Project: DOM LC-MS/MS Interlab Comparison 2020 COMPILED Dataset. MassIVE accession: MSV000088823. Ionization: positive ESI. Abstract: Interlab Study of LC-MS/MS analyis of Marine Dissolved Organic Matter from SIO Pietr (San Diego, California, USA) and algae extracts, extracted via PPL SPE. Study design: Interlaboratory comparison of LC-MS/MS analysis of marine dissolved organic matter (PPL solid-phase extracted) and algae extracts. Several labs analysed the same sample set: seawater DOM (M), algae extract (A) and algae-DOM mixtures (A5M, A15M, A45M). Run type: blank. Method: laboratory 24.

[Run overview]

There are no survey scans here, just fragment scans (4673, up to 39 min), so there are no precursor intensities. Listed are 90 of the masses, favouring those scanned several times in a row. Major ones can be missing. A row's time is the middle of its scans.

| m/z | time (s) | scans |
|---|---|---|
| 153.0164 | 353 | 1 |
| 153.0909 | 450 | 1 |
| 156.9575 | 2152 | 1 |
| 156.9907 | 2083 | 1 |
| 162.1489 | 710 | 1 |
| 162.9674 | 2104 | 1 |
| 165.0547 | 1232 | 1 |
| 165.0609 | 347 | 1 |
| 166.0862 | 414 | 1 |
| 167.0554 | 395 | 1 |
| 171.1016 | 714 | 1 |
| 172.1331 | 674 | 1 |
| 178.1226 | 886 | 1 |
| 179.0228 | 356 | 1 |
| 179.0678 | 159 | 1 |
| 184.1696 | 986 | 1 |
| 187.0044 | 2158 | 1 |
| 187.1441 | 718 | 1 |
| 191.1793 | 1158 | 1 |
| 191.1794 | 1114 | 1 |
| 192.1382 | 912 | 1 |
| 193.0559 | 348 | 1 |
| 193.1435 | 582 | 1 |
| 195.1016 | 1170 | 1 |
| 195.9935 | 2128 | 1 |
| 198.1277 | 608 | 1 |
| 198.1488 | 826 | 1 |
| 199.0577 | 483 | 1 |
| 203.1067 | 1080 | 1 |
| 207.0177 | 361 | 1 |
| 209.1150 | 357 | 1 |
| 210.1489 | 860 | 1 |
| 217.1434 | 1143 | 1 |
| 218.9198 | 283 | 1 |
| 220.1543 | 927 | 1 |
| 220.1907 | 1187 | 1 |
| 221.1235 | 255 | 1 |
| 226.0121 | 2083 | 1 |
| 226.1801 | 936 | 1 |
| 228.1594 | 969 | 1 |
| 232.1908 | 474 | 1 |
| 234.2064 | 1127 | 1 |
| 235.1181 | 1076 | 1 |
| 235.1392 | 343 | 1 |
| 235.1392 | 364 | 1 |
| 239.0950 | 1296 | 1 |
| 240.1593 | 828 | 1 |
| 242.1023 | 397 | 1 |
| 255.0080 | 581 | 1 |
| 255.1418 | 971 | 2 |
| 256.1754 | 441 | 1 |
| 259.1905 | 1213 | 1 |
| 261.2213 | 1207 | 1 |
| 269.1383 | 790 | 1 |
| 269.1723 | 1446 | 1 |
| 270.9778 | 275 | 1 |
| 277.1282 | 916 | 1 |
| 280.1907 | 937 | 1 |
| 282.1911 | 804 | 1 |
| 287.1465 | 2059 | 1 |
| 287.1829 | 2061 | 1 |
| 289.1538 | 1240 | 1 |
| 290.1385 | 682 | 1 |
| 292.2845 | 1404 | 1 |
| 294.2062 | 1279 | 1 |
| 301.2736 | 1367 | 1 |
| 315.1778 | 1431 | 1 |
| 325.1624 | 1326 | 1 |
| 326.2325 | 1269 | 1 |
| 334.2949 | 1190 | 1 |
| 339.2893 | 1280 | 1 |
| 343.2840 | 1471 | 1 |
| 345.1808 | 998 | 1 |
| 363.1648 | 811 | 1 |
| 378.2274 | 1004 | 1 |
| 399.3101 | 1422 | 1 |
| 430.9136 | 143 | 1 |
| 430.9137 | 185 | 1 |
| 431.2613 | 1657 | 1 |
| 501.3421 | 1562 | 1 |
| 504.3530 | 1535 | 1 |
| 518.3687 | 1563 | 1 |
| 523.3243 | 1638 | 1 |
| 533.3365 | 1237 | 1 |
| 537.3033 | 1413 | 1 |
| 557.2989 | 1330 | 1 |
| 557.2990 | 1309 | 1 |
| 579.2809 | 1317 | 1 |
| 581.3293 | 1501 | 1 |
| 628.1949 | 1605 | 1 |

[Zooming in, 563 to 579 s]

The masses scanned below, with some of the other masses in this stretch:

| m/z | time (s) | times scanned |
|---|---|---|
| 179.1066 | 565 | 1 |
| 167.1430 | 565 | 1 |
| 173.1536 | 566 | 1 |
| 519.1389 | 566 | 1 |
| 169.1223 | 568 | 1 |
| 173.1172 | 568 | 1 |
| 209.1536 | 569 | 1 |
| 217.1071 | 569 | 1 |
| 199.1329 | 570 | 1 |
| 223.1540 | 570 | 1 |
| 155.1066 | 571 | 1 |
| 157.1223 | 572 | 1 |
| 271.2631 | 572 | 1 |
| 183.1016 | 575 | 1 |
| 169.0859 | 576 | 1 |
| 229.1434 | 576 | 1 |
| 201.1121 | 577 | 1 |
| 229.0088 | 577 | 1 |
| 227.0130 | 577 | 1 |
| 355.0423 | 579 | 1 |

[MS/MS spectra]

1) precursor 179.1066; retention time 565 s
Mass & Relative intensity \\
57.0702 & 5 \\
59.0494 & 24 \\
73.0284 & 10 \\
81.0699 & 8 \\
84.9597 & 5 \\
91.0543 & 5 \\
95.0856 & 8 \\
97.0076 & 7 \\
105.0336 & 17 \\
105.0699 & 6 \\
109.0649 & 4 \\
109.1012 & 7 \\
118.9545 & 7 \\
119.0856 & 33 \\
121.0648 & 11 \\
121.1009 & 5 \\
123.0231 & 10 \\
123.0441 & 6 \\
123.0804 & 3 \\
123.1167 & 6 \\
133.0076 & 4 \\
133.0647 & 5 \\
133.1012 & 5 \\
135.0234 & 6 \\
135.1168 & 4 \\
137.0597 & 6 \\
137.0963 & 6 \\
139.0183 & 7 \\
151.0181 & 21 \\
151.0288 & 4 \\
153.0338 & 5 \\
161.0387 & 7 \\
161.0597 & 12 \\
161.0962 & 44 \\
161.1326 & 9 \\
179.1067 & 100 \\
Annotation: C11H15O2+; most likely C11H14O2 as [M+H]+. No structure assigned. Estimated probability 0.93.
Annotated peaks:
57.0702 C4H9+ loss of C7H6O2
59.0494 C3H7O+ loss of C8H8O
73.0284 C3H5O2+ loss of C8H10
81.0699 C6H9+ loss of C5H6O2
91.0543 C7H7+ loss of C4H8O2
95.0856 C7H11+ loss of C4H4O2
105.0336 C7H5O+ loss of C4H10O
105.0699 C8H9+ loss of C3H6O2
109.0649 C7H9O+ loss of C4H6O
109.1012 C8H13+ loss of C3H2O2
119.0856 C9H11+ loss of C2H4O2
121.0648 C8H9O+ loss of C3H6O
121.1009 C9H13+ loss of C2H2O2
123.0441 C7H7O2+ loss of C4H8
123.0804 C8H11O+ loss of C3H4O
123.1167 C9H15+ loss of C2O2
133.0647 C9H9O+ loss of C2H6O
133.1012 C10H13+ loss of CH2O2
135.1168 C10H15+ loss of CO2
137.0597 C8H9O2+ loss of C3H6
137.0963 C9H13O+ loss of C2H2O
161.0962 C11H13O+ loss of H2O
179.1067 C11H15O2+ (precursor)

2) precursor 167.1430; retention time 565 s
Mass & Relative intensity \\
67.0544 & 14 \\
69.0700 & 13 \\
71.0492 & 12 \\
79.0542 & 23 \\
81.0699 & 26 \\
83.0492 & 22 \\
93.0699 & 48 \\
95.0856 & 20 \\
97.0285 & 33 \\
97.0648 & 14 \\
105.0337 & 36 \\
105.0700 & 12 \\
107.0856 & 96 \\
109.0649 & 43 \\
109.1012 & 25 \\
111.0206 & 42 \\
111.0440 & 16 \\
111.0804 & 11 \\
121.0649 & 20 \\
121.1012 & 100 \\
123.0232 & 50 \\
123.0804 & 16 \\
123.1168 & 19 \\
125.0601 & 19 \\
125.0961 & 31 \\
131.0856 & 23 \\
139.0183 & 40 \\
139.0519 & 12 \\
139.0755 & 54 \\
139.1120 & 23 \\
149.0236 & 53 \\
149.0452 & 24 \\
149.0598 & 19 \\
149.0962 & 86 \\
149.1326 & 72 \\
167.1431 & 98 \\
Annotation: The ion is C11H19O+. Estimated probability 1.00.
Annotated peaks:
67.0544 C5H7+ loss of C6H12O
69.0700 C5H9+ loss of C6H10O
71.0492 C4H7O+ loss of C7H12
79.0542 C6H7+ loss of C5H12O
81.0699 C6H9+ loss of C5H10O
83.0492 C5H7O+ loss of C6H12
93.0699 C7H9+ loss of C4H10O
95.0856 C7H11+ loss of C4H8O
97.0648 C6H9O+ loss of C5H10
105.0700 C8H9+
107.0856 C8H11+ loss of C3H8O
109.0649 C7H9O+ loss of C4H10
109.1012 C8H13+ loss of C3H6O
111.0804 C7H11O+ loss of C4H8
121.1012 C9H13+ loss of C2H6O
123.0804 C8H11O+ loss of C3H8
123.1168 C9H15+ loss of C2H4O
125.0961 C8H13O+ loss of C3H6
139.1120 C9H15O+ loss of C2H4
149.1326 C11H17+ loss of H2O
167.1431 C11H19O+ (precursor)

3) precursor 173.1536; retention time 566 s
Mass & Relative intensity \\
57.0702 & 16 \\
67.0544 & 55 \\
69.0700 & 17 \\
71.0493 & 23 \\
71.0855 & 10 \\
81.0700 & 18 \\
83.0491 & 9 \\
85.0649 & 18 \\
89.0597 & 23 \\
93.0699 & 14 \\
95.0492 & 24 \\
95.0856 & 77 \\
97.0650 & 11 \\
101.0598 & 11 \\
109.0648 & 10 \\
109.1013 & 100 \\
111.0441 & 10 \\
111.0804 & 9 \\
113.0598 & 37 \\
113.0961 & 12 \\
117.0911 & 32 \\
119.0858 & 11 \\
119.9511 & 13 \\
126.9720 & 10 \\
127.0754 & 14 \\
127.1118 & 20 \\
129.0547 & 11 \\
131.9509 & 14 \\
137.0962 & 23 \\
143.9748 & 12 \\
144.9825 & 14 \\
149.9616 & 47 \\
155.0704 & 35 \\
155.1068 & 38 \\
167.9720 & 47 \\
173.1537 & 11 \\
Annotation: C10H21O2+; most likely C10H20O2 as [M+H]+. No structure assigned. Estimated probability 0.95.
Annotated peaks:
57.0702 C4H9+ loss of C6H12O2
67.0544 C5H7+
69.0700 C5H9+ loss of C5H12O2
71.0493 C4H7O+ loss of C6H14O
71.0855 C5H11+ loss of C5H10O2
81.0700 C6H9+
83.0491 C5H7O+
85.0649 C5H9O+ loss of C5H12O
93.0699 C7H9+
95.0856 C7H11+
101.0598 C5H9O2+ loss of C5H12
109.1013 C8H13+
111.0804 C7H11O+
113.0961 C7H13O+ loss of C3H8O
117.0911 C6H13O2+ loss of C4H8
127.1118 C8H15O+ loss of C2H6O
173.1537 C10H21O2+ (precursor)

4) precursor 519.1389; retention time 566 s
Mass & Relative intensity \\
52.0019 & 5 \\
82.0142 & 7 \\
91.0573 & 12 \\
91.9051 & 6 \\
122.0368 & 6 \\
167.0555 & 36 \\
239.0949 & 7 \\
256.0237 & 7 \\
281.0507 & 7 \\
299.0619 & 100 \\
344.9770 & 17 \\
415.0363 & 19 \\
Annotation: Likely siloxane background ion. Estimated probability 0.95.

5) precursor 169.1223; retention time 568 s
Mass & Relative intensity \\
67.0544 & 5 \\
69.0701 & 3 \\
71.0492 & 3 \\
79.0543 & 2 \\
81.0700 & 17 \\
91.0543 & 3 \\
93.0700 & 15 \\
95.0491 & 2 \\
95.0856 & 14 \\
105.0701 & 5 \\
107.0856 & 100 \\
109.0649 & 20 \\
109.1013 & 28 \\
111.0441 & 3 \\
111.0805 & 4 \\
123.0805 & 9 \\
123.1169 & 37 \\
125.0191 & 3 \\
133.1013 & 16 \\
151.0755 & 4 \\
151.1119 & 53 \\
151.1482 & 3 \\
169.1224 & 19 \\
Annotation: C10H17O2+; most likely C10H16O2 as [M+H]+. No structure assigned. Estimated probability 0.97.
Annotated peaks:
67.0544 C5H7+ loss of C5H10O2
81.0700 C6H9+ loss of C4H8O2
93.0700 C7H9+ loss of C3H8O2
95.0856 C7H11+ loss of C3H6O2
105.0701 C8H9+
107.0856 C8H11+ loss of C2H6O2
109.0649 C7H9O+ loss of C3H8O
109.1013 C8H13+ loss of C2H4O2
111.0805 C7H11O+ loss of C3H6O
123.0805 C8H11O+ loss of C2H6O
123.1169 C9H15+ loss of CH2O2
133.1013 C10H13+ loss of 2 H2O
151.1119 C10H15O+ loss of H2O
169.1224 C10H17O2+ (precursor)

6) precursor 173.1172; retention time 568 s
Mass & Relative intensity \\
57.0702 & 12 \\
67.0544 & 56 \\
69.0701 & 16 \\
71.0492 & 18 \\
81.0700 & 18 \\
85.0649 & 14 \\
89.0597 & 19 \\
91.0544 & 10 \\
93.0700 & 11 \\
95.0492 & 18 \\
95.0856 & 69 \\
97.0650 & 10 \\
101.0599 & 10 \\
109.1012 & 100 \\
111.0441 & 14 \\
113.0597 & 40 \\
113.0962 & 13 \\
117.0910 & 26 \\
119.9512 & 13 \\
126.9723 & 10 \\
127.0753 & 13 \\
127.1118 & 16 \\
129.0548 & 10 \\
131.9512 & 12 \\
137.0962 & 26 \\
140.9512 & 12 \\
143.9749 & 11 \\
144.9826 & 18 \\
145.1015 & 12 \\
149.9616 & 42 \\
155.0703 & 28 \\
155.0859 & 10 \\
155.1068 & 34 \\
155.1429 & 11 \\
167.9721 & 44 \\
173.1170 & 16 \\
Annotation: The ion is C9H17O3+. Estimated probability 1.00.
Annotated peaks:
57.0702 C4H9+ loss of C5H8O3
67.0544 C5H7+ loss of C4H10O3
69.0701 C5H9+ loss of C4H8O3
71.0492 C4H7O+ loss of C5H10O2
81.0700 C6H9+ loss of C3H8O3
85.0649 C5H9O+ loss of C4H8O2
89.0597 C4H9O2+ loss of C5H8O
91.0544 C7H7+
93.0700 C7H9+
95.0492 C6H7O+
95.0856 C7H11+ loss of C2H6O3
97.0650 C6H9O+ loss of C3H8O2
101.0599 C5H9O2+ loss of C4H8O
109.1012 C8H13+ loss of CH2O2 + H2O
111.0441 C6H7O2+
113.0597 C6H9O2+ loss of C3H8O
113.0962 C7H13O+ loss of C2H4O2
117.0910 C6H13O2+ loss of C3H4O
127.0753 C7H11O2+ loss of C2H6O
127.1118 C8H15O+ loss of CH2O2
129.0548 C6H9O3+ loss of C3H8
137.0962 C9H13O+ loss of 2 H2O
155.1068 C9H15O2+ loss of H2O
173.1170 C9H17O3+ (precursor)

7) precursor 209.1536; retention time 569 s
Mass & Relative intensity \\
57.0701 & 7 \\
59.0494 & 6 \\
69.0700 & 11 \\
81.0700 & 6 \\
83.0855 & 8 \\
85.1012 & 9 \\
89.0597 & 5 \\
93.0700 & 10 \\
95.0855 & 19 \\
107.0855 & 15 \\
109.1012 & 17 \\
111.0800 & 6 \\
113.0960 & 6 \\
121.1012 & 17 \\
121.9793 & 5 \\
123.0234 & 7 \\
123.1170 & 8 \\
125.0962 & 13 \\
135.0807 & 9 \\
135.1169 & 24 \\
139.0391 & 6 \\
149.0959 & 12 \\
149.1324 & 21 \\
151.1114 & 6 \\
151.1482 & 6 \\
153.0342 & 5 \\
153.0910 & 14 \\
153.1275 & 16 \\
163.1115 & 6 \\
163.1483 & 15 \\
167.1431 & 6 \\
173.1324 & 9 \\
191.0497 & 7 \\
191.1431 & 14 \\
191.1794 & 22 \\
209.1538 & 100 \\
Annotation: The ion is C13H21O2+. Estimated probability 1.00.
Annotated peaks:
57.0701 C4H9+ loss of C9H12O2
59.0494 C3H7O+ loss of C10H14O
69.0700 C5H9+ loss of C8H12O2
81.0700 C6H9+ loss of C7H12O2
83.0855 C6H11+ loss of C7H10O2
85.1012 C6H13+ loss of C7H8O2
93.0700 C7H9+ loss of C6H12O2
95.0855 C7H11+ loss of C6H10O2
107.0855 C8H11+ loss of C5H10O2
109.1012 C8H13+ loss of C5H8O2
111.0800 C7H11O+ loss of C6H10O
113.0960 C7H13O+ loss of C6H8O
121.1012 C9H13+ loss of C4H8O2
123.1170 C9H15+ loss of C4H6O2
125.0962 C8H13O+ loss of C5H8O
135.0807 C9H11O+ loss of C4H10O
135.1169 C10H15+ loss of C3H6O2
149.0959 C10H13O+ loss of C3H8O
149.1324 C11H17+ loss of C2H4O2
151.1114 C10H15O+ loss of C3H6O
151.1482 C11H19+ loss of C2H2O2
153.0910 C9H13O2+ loss of C4H8
153.1275 C10H17O+ loss of C3H4O
163.1115 C11H15O+ loss of C2H6O
163.1483 C12H19+ loss of CH2O2
167.1431 C11H19O+ loss of C2H2O
173.1324 C13H17+ loss of 2 H2O
191.1431 C13H19O+ loss of H2O
209.1538 C13H21O2+ (precursor)

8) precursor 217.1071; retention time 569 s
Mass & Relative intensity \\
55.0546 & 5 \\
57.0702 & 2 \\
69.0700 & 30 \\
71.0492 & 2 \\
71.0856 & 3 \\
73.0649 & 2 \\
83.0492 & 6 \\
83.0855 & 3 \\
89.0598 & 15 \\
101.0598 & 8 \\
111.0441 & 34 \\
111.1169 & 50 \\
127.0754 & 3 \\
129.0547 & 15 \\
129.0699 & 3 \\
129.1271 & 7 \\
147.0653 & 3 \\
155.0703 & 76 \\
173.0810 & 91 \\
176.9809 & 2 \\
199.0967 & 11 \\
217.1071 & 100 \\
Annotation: Best ion formula, uncertain: C10H17O5+. Estimated probability 0.82.
Annotated peaks:
55.0546 C4H7+ loss of C6H10O5
69.0700 C5H9+ loss of C5H8O5
83.0492 C5H7O+ loss of C5H10O4
89.0598 C4H9O2+ loss of C6H8O3
101.0598 C5H9O2+ loss of C5H8O3
111.0441 C6H7O2+ loss of C4H10O3
111.1169 C8H15+ loss of C2H2O5
129.0547 C6H9O3+ loss of C4H8O2
129.1271 C8H17O+ loss of C2O4
155.0703 C8H11O3+ loss of C2H6O2
173.0810 C8H13O4+ loss of C2H4O
199.0967 C10H15O4+ loss of H2O
217.1071 C10H17O5+ (precursor)

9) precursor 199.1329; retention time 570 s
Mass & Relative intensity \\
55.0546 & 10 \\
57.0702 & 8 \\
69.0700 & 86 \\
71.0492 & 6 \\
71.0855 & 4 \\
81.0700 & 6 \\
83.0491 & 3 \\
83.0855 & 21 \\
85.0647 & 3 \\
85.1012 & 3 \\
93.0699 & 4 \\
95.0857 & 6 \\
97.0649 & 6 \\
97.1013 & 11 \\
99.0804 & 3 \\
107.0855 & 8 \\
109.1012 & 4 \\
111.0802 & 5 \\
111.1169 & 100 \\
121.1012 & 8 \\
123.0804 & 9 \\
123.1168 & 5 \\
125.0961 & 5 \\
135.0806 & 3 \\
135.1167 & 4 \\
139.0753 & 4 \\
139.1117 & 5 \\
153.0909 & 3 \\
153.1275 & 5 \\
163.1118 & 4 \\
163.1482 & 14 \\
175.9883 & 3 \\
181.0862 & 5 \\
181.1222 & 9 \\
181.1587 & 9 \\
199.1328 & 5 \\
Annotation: The ion is C11H19O3+. Estimated probability 0.99.
Annotated peaks:
55.0546 C4H7+ loss of C7H12O3
57.0702 C4H9+ loss of C7H10O3
69.0700 C5H9+ loss of C6H10O3
71.0492 C4H7O+ loss of C7H12O2
71.0855 C5H11+ loss of C6H8O3
81.0700 C6H9+ loss of C5H10O3
83.0855 C6H11+ loss of C5H8O3
95.0857 C7H11+ loss of C4H8O3
97.0649 C6H9O+ loss of C5H10O2
97.1013 C7H13+ loss of C4H6O3
107.0855 C8H11+ loss of C3H8O3
111.0802 C7H11O+ loss of C4H8O2
111.1169 C8H15+ loss of C3H4O3
121.1012 C9H13+ loss of C2H6O3
123.0804 C8H11O+ loss of C3H8O2
123.1168 C9H15+ loss of C2H4O3
125.0961 C8H13O+ loss of C3H6O2
135.1167 C10H15+ loss of CH2O2 + H2O
139.0753 C8H11O2+ loss of C3H8O
139.1117 C9H15O+ loss of C2H4O2
153.1275 C10H17O+ loss of CH2O2
181.1222 C11H17O2+ loss of H2O
199.1328 C11H19O3+ (precursor)

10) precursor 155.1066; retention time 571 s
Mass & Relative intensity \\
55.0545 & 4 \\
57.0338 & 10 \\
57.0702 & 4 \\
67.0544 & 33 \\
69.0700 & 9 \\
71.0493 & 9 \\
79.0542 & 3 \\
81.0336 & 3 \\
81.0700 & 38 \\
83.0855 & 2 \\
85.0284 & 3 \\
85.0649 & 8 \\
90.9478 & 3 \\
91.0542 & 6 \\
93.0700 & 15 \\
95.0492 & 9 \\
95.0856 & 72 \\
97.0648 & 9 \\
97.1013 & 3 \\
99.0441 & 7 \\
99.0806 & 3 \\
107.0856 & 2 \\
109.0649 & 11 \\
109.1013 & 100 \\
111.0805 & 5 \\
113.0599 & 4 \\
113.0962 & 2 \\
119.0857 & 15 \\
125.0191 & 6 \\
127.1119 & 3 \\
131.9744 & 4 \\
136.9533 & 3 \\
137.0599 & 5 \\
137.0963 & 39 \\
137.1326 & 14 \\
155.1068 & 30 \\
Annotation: The ion is C9H15O2+. Estimated probability 1.00.
Annotated peaks:
57.0338 C3H5O+ loss of C6H10O
57.0702 C4H9+ loss of C5H6O2
67.0544 C5H7+ loss of C4H8O2
69.0700 C5H9+ loss of C4H6O2
71.0493 C4H7O+ loss of C5H8O
81.0700 C6H9+ loss of C3H6O2
85.0649 C5H9O+ loss of C4H6O
91.0542 C7H7+
93.0700 C7H9+ loss of C2H6O2
95.0492 C6H7O+ loss of C3H8O
95.0856 C7H11+ loss of C2H4O2
97.0648 C6H9O+ loss of C3H6O
99.0441 C5H7O2+ loss of C4H8
109.0649 C7H9O+ loss of C2H6O
109.1013 C8H13+ loss of CH2O2
111.0805 C7H11O+ loss of C2H4O
113.0599 C6H9O2+ loss of C3H6
119.0857 C9H11+ loss of 2 H2O
137.0963 C9H13O+ loss of H2O
155.1068 C9H15O2+ (precursor)

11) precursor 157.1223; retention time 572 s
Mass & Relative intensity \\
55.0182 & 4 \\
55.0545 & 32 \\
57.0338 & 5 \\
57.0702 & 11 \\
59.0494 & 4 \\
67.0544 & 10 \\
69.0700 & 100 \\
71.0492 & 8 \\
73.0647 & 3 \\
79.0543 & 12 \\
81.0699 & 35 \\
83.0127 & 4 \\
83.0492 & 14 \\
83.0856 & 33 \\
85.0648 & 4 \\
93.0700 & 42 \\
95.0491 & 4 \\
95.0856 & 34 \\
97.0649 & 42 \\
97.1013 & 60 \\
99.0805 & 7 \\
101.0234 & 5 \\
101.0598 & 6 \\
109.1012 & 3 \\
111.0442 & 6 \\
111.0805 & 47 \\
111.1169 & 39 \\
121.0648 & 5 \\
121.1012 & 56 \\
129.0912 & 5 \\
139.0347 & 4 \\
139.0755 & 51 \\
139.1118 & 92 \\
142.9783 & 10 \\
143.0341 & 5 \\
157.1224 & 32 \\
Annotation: C9H17O2+; most likely C9H16O2 as [M+H]+. No structure assigned. Estimated probability 0.95. Likely class: Lactones.
Candidates for C9H16O2 [M+H]+, with the chance of each:
Hept-trans-2-en-1-yl acetate, CCCCC=CCOC(C)=O, p=0.03
hex-2-en-1-yl propanoate, CCCC=CCOC(=O)CC, p=0.03
Delta-nonalactone, CCCCC1CCCC(=O)O1, p=0.03
Allyl hexanoate, C=CCOC(=O)CCCCC, p=0.03
not listed, p=0.88
Annotated peaks:
55.0182 C3H3O+ loss of C6H14O
55.0545 C4H7+ loss of C5H10O2
57.0338 C3H5O+ loss of C6H12O
57.0702 C4H9+ loss of C5H8O2
59.0494 C3H7O+ loss of C6H10O
67.0544 C5H7+ loss of C4H10O2
69.0700 C5H9+ loss of C4H8O2
71.0492 C4H7O+ loss of C5H10O
79.0543 C6H7+
81.0699 C6H9+ loss of C3H8O2
83.0492 C5H7O+ loss of C4H10O
83.0856 C6H11+ loss of C3H6O2
93.0700 C7H9+
95.0856 C7H11+ loss of C2H6O2
97.0649 C6H9O+ loss of C3H8O
97.1013 C7H13+ loss of C2H4O2
99.0805 C6H11O+ loss of C3H6O
101.0598 C5H9O2+ loss of C4H8
111.0805 C7H11O+ loss of C2H6O
111.1169 C8H15+ loss of CH2O2
121.1012 C9H13+ loss of 2 H2O
129.0912 C7H13O2+ loss of C2H4
139.1118 C9H15O+ loss of H2O
157.1224 C9H17O2+ (precursor)

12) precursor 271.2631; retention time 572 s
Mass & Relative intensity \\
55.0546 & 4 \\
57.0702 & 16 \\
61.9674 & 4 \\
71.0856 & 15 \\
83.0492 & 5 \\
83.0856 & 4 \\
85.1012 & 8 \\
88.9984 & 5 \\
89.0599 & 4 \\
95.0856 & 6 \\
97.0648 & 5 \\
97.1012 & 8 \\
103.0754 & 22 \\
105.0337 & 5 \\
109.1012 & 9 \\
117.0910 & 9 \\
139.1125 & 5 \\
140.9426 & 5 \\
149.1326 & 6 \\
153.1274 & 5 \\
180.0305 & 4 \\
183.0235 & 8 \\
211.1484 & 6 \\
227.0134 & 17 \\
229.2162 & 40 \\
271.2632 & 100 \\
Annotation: C17H35O2+; most likely C17H34O2 as [M+H]+. No structure assigned. Estimated probability 0.92.
Candidates for C17H34O2 [M+H]+, with the chance of each:
Isopropyl myristate, CCCCCCCCCCCCCC(=O)OC(C)C, p=0.19
Propyl tetradecanoate, CCCCCCCCCCCCCC(=O)OCCC, p=0.06
not listed, p=0.75
Annotated peaks:
55.0546 C4H7+
57.0702 C4H9+
71.0856 C5H11+
83.0492 C5H7O+
83.0856 C6H11+ loss of C11H24O2
85.1012 C6H13+ loss of C11H22O2
95.0856 C7H11+
97.0648 C6H9O+
97.1012 C7H13+ loss of C10H22O2
103.0754 C5H11O2+ loss of C12H24
109.1012 C8H13+
117.0910 C6H13O2+ loss of C11H22
139.1125 C9H15O+
149.1326 C11H17+
229.2162 C14H29O2+ loss of C3H6
271.2632 C17H35O2+ (precursor)

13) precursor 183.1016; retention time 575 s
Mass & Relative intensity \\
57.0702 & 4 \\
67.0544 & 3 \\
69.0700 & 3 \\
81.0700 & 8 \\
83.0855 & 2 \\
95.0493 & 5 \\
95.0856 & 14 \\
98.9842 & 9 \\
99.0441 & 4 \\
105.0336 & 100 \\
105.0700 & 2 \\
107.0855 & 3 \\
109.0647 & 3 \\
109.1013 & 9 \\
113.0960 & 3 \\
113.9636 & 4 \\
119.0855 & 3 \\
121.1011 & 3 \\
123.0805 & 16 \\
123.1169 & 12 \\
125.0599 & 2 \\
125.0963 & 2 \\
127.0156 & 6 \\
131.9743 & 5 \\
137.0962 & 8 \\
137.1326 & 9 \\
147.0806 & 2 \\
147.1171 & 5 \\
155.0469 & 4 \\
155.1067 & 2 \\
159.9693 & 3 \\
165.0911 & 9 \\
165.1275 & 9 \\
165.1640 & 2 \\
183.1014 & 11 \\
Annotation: The ion is C10H15O3+. Estimated probability 0.99.
Annotated peaks:
81.0700 C6H9+ loss of C4H6O3
95.0493 C6H7O+ loss of C4H8O2
95.0856 C7H11+ loss of C3H4O3
105.0336 C7H5O+
109.1013 C8H13+ loss of C2H2O3
123.0805 C8H11O+ loss of C2H4O2
137.0962 C9H13O+ loss of CH2O2
165.0911 C10H13O2+ loss of H2O
183.1014 C10H15O3+ (precursor)

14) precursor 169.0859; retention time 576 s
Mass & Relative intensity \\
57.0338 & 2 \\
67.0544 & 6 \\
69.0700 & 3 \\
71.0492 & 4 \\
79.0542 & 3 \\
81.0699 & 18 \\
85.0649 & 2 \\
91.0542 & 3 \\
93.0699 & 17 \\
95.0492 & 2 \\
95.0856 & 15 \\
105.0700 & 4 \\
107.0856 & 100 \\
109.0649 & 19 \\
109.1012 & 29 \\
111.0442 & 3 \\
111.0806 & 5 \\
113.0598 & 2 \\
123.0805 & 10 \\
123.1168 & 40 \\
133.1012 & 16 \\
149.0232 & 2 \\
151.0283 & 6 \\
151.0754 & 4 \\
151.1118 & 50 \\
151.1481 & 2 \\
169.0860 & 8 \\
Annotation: C9H13O3+; most likely C9H12O3 as [M+H]+. No structure assigned. Estimated probability 0.92.
Annotated peaks:
67.0544 C5H7+ loss of C4H6O3
81.0699 C6H9+ loss of C3H4O3
93.0699 C7H9+ loss of C2H4O3
95.0856 C7H11+ loss of C2H2O3
105.0700 C8H9+ loss of CH2O2 + H2O
107.0856 C8H11+ loss of CH2O3
109.0649 C7H9O+ loss of C2H4O2
111.0806 C7H11O+ loss of C2H2O2
123.0805 C8H11O+ loss of CH2O2
151.0754 C9H11O2+ loss of H2O
169.0860 C9H13O3+ (precursor)

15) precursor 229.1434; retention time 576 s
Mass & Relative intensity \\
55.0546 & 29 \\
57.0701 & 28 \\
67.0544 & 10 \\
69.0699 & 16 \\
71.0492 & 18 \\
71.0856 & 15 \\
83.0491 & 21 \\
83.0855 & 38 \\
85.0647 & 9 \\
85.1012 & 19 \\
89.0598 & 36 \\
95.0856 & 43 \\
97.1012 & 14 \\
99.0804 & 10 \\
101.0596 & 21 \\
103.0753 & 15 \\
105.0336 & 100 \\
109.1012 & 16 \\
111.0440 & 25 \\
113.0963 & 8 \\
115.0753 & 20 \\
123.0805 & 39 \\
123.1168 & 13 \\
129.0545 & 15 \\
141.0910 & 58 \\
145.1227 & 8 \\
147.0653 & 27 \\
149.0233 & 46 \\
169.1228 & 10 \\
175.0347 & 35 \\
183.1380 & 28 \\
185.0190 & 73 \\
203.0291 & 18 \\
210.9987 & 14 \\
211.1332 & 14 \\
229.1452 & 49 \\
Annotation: C12H21O4+; most likely C12H20O4 as [M+H]+. No structure assigned. Estimated probability 0.85.
Annotated peaks:
55.0546 C4H7+ loss of C8H14O4
57.0701 C4H9+ loss of C8H12O4
67.0544 C5H7+ loss of C7H14O4
69.0699 C5H9+ loss of C7H12O4
71.0492 C4H7O+ loss of C8H14O3
71.0856 C5H11+ loss of C7H10O4
83.0491 C5H7O+ loss of C7H14O3
83.0855 C6H11+ loss of C6H10O4
85.0647 C5H9O+ loss of C7H12O3
85.1012 C6H13+ loss of C6H8O4
89.0598 C4H9O2+ loss of C8H12O2
95.0856 C7H11+ loss of C5H10O4
97.1012 C7H13+ loss of C5H8O4
99.0804 C6H11O+ loss of C6H10O3
101.0596 C5H9O2+ loss of C7H12O2
103.0753 C5H11O2+ loss of C7H10O2
105.0336 C7H5O+
109.1012 C8H13+ loss of C4H8O4
111.0440 C6H7O2+ loss of C6H14O2
113.0963 C7H13O+ loss of C5H8O3
115.0753 C6H11O2+ loss of C6H10O2
123.0805 C8H11O+ loss of C4H10O3
123.1168 C9H15+ loss of C3H6O4
129.0545 C6H9O3+ loss of C6H12O
141.0910 C8H13O2+ loss of C4H8O2
145.1227 C8H17O2+ loss of C4H4O2
147.0653 C6H11O4+ loss of C6H10
169.1228 C10H17O2+ loss of C2H4O2
183.1380 C11H19O2+ loss of CH2O2
211.1332 C12H19O3+ loss of H2O
229.1452 C12H21O4+ (precursor)

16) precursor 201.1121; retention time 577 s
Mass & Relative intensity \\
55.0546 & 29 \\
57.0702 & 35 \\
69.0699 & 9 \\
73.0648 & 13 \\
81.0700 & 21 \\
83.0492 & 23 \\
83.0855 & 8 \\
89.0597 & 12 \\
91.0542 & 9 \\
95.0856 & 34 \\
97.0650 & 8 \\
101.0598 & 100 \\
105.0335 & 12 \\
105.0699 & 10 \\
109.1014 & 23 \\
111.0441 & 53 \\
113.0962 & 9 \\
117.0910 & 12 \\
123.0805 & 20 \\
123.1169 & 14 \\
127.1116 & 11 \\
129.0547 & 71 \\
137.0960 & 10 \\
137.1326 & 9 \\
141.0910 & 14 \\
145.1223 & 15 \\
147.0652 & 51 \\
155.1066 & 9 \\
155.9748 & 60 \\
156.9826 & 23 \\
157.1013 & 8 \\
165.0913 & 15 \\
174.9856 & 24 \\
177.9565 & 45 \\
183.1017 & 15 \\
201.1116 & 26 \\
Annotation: The ion at 101.0598 would be the monomer if this is a proton-bound dimer. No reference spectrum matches. No formula scored well. Precursor loses H2O to 183.1017, 2 H2O to 165.0913, C2H4O2 to 141.0910, C6H10O4 to 55.0546. Small ions: 155.1066 C9H15O2+, 147.0652 C6H11O4+, 145.1223 C8H17O2+, 141.0910 C8H13O2+, 137.0960 C9H13O+, 129.0547 C6H9O3+, 127.1116 C8H15O+, 123.1169 C9H15+, 123.0805 C8H11O+, 117.0910 C6H13O2+, 113.0962 C7H13O+, 111.0441 C6H7O2+, 109.1014 C8H13+, 101.0598 C5H9O2+, 97.0650 C6H9O+, 95.0856 C7H11+, 89.0597 C4H9O2+, 83.0855 C6H11+, 83.0492 C5H7O+, 81.0700 C6H9+, 73.0648 C4H9O+, 69.0699 C5H9+, 57.0702 C4H9+, 55.0546 C4H7+.

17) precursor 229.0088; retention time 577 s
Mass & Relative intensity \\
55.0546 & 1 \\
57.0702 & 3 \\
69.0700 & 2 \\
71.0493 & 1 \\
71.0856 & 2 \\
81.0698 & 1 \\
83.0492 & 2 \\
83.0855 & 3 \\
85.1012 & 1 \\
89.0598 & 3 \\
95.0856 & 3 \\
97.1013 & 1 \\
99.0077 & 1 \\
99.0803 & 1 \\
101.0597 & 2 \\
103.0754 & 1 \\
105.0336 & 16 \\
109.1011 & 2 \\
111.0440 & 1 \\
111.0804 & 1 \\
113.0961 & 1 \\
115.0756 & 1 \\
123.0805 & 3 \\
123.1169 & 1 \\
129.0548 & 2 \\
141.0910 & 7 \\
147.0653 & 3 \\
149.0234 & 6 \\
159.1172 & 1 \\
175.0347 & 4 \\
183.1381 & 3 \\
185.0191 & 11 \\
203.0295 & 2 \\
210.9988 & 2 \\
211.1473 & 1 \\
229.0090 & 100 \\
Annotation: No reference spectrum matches. No formula scored well. Precursor loses H2O to 210.9988, CO2 to 185.0191. Small ions: 99.0077 C4H3O3+.

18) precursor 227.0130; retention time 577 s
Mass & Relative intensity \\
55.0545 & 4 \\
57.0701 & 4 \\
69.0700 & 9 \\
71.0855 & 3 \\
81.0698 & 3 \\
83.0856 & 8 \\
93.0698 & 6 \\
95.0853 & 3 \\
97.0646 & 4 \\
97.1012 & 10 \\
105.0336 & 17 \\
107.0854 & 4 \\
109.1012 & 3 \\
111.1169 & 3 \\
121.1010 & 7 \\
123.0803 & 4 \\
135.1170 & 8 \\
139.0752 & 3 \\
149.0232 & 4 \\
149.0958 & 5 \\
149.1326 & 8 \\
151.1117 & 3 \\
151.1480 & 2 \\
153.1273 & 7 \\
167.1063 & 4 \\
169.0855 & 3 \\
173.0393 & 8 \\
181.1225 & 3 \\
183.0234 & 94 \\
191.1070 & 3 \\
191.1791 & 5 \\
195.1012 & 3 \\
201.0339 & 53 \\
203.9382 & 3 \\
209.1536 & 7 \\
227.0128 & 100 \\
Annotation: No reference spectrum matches. No formula scored well. Precursor loses CO2 to 183.0234.

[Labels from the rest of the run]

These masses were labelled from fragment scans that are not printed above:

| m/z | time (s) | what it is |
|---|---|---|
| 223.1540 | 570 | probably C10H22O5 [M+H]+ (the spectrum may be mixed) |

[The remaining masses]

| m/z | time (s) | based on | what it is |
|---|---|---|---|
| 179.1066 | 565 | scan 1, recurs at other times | probably C11H14O2 [M+H]+ (perhaps background, or a peak's tail) |
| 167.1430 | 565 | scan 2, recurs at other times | C11H19O+ (perhaps background, or a peak's tail) |
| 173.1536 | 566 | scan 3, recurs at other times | probably C10H20O2 [M+H]+ (perhaps background, or a peak's tail) |
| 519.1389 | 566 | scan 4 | probably a siloxane background ion |
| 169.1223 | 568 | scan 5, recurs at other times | probably C10H16O2 [M+H]+ (perhaps background, or a peak's tail) |
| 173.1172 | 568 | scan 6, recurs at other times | C9H17O3+ (perhaps background, or a peak's tail) |
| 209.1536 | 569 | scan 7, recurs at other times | C13H21O2+ (perhaps background, or a peak's tail) |
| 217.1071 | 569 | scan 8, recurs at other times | tentatively C10H17O5+ (perhaps background, or a peak's tail) |
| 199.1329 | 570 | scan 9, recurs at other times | C11H19O3+ (perhaps background, or a peak's tail) |
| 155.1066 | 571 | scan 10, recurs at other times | C9H15O2+ (perhaps background, or a peak's tail) |
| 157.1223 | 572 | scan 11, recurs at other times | probably C9H16O2 [M+H]+ (perhaps background, or a peak's tail) |
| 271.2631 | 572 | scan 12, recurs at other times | probably C17H34O2 [M+H]+ (perhaps background, or a peak's tail) |
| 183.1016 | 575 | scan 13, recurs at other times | C10H15O3+ (perhaps background, or a peak's tail) |
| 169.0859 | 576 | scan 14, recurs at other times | probably C9H12O3 [M+H]+ (perhaps background, or a peak's tail) |
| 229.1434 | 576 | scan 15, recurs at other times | probably C12H20O4 [M+H]+ (perhaps background, or a peak's tail) |
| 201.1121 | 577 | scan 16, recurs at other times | unknown (perhaps background, or a peak's tail) |
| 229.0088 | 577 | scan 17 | unknown |
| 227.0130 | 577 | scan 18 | unknown |
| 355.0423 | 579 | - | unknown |